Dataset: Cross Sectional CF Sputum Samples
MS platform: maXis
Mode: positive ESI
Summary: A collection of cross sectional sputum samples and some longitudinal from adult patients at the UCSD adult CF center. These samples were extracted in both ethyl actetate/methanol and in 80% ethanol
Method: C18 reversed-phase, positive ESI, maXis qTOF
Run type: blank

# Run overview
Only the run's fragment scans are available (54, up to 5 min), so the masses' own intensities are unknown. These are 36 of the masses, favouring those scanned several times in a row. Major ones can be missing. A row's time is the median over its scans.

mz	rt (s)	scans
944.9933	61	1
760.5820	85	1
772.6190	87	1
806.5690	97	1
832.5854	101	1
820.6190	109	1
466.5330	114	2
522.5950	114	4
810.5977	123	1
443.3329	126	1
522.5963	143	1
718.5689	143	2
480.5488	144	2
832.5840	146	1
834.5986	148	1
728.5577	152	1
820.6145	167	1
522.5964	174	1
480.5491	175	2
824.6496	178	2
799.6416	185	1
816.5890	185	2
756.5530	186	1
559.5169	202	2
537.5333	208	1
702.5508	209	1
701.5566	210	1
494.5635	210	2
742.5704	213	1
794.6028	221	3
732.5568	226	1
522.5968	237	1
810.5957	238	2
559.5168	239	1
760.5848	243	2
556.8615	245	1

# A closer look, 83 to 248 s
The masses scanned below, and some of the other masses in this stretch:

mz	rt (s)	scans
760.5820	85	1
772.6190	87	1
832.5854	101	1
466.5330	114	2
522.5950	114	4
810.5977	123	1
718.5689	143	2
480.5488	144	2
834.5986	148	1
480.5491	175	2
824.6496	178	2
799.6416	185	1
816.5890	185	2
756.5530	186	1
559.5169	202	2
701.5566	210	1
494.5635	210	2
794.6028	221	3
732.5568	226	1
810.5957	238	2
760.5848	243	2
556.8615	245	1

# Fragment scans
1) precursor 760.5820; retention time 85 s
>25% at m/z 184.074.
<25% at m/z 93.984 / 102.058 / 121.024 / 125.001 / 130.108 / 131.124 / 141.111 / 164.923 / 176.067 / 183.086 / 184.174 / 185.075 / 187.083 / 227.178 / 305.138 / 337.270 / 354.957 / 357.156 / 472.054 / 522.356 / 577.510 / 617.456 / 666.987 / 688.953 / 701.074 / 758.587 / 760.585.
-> Fragments: 617.456 C34H66O7P+, 184.074 C5H15NO4P+. PC 34:1, C42H82NO8P, [M+H]+; phosphatidylcholine by its class-specific fragments.

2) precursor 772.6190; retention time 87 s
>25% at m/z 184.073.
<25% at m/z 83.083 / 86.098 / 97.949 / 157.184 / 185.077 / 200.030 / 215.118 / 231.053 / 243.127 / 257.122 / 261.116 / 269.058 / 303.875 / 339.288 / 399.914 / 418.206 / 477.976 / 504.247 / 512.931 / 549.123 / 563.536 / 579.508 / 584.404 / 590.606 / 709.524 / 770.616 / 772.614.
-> Assigned product ions: 579.508 C33H72O5P+, 563.536 C37H71O3+, 339.288 C21H39O3+, 184.073 C5H15NO4P+. Level 3: PC O-36:2 | C44H86NO7P | [M+H]+.

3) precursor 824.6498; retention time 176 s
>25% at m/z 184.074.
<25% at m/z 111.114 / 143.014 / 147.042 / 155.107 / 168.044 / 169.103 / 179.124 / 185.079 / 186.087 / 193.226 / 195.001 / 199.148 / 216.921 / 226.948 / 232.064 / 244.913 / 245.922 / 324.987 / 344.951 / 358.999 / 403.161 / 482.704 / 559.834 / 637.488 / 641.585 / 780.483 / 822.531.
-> [M+H]+ of PC O-40:4, C48H90NO7P (rule-based lipid annotation).

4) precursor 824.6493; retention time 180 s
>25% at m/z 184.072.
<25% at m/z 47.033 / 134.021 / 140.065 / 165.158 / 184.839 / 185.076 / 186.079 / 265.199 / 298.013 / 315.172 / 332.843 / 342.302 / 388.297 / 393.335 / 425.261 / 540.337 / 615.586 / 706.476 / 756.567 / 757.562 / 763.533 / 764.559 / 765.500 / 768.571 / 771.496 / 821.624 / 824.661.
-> Lipid: PC O-40:4 (C48H90NO7P, [M+H]+).

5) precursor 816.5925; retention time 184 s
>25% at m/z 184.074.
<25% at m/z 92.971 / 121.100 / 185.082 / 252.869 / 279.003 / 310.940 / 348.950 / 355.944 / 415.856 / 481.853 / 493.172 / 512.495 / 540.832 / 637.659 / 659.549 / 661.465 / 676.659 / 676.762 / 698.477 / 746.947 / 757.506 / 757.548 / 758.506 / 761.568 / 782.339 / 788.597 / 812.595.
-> Fragment formulas: 757.548 C46H78O6P+, 184.074 C5H15NO4P+. ether phosphatidylcholine; PC O-40:8; C48H82NO7P; [M+H]+.

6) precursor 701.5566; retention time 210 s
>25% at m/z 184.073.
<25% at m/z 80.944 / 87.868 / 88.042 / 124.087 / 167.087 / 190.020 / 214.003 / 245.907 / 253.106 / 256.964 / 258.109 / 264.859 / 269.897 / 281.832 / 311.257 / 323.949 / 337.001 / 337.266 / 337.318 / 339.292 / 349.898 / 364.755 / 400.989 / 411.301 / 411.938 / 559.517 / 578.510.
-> Fragments are those of a sphingomyelin. Mass fits SM 34:2;O2, C39H77N2O6P, as [M+H]+.

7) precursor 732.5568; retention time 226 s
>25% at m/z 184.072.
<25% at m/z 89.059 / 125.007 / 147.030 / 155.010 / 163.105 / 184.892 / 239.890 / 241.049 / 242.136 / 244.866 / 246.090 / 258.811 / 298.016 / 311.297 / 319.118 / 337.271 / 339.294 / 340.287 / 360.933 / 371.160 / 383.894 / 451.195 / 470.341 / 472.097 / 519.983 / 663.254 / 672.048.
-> Fragments: 470.341 C26H49NO4P+, 184.072 C5H15NO4P+. Lipid: PC 32:1 (C40H78NO8P, [M+H]+).

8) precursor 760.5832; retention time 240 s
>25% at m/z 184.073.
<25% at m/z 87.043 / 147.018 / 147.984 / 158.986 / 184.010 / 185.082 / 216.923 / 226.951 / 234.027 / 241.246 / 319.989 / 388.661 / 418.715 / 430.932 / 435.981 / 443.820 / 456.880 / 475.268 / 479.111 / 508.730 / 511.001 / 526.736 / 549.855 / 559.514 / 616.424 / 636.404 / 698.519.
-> PC 34:1, C42H82NO8P, [M+H]+; phosphatidylcholine by its class-specific fragments.

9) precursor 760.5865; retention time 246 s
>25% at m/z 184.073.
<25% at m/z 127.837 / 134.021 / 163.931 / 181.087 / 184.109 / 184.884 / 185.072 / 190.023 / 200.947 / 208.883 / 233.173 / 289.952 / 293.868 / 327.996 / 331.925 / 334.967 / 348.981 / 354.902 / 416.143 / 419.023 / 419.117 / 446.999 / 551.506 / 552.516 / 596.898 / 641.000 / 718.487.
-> Fragments are those of a phosphatidylcholine. Mass fits PC 34:1, C42H82NO8P, as [M+H]+. Only the total of carbons and double bonds is known.

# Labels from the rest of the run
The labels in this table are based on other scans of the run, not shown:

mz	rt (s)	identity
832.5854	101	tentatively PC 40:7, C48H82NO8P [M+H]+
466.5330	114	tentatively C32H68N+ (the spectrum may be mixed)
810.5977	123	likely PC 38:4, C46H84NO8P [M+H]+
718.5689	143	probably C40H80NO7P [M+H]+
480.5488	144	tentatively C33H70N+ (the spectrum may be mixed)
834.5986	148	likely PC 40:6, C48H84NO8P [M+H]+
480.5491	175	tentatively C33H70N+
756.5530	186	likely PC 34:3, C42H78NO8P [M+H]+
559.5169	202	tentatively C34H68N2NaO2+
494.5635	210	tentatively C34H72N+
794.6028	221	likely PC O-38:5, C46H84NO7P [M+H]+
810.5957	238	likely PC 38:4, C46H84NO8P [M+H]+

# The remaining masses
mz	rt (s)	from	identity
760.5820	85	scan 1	PC 34:1, C42H82NO8P [M+H]+
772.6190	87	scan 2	PC O-36:2, C44H86NO7P [M+H]+
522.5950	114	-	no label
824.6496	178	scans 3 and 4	PC O-40:4, C48H90NO7P [M+H]+
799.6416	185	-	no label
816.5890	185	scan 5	PC O-40:8, C48H82NO7P [M+H]+
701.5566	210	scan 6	SM 34:2;O2, C39H77N2O6P [M+H]+
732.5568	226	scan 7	PC 32:1, C40H78NO8P [M+H]+
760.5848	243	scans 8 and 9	PC 34:1, C42H82NO8P [M+H]+
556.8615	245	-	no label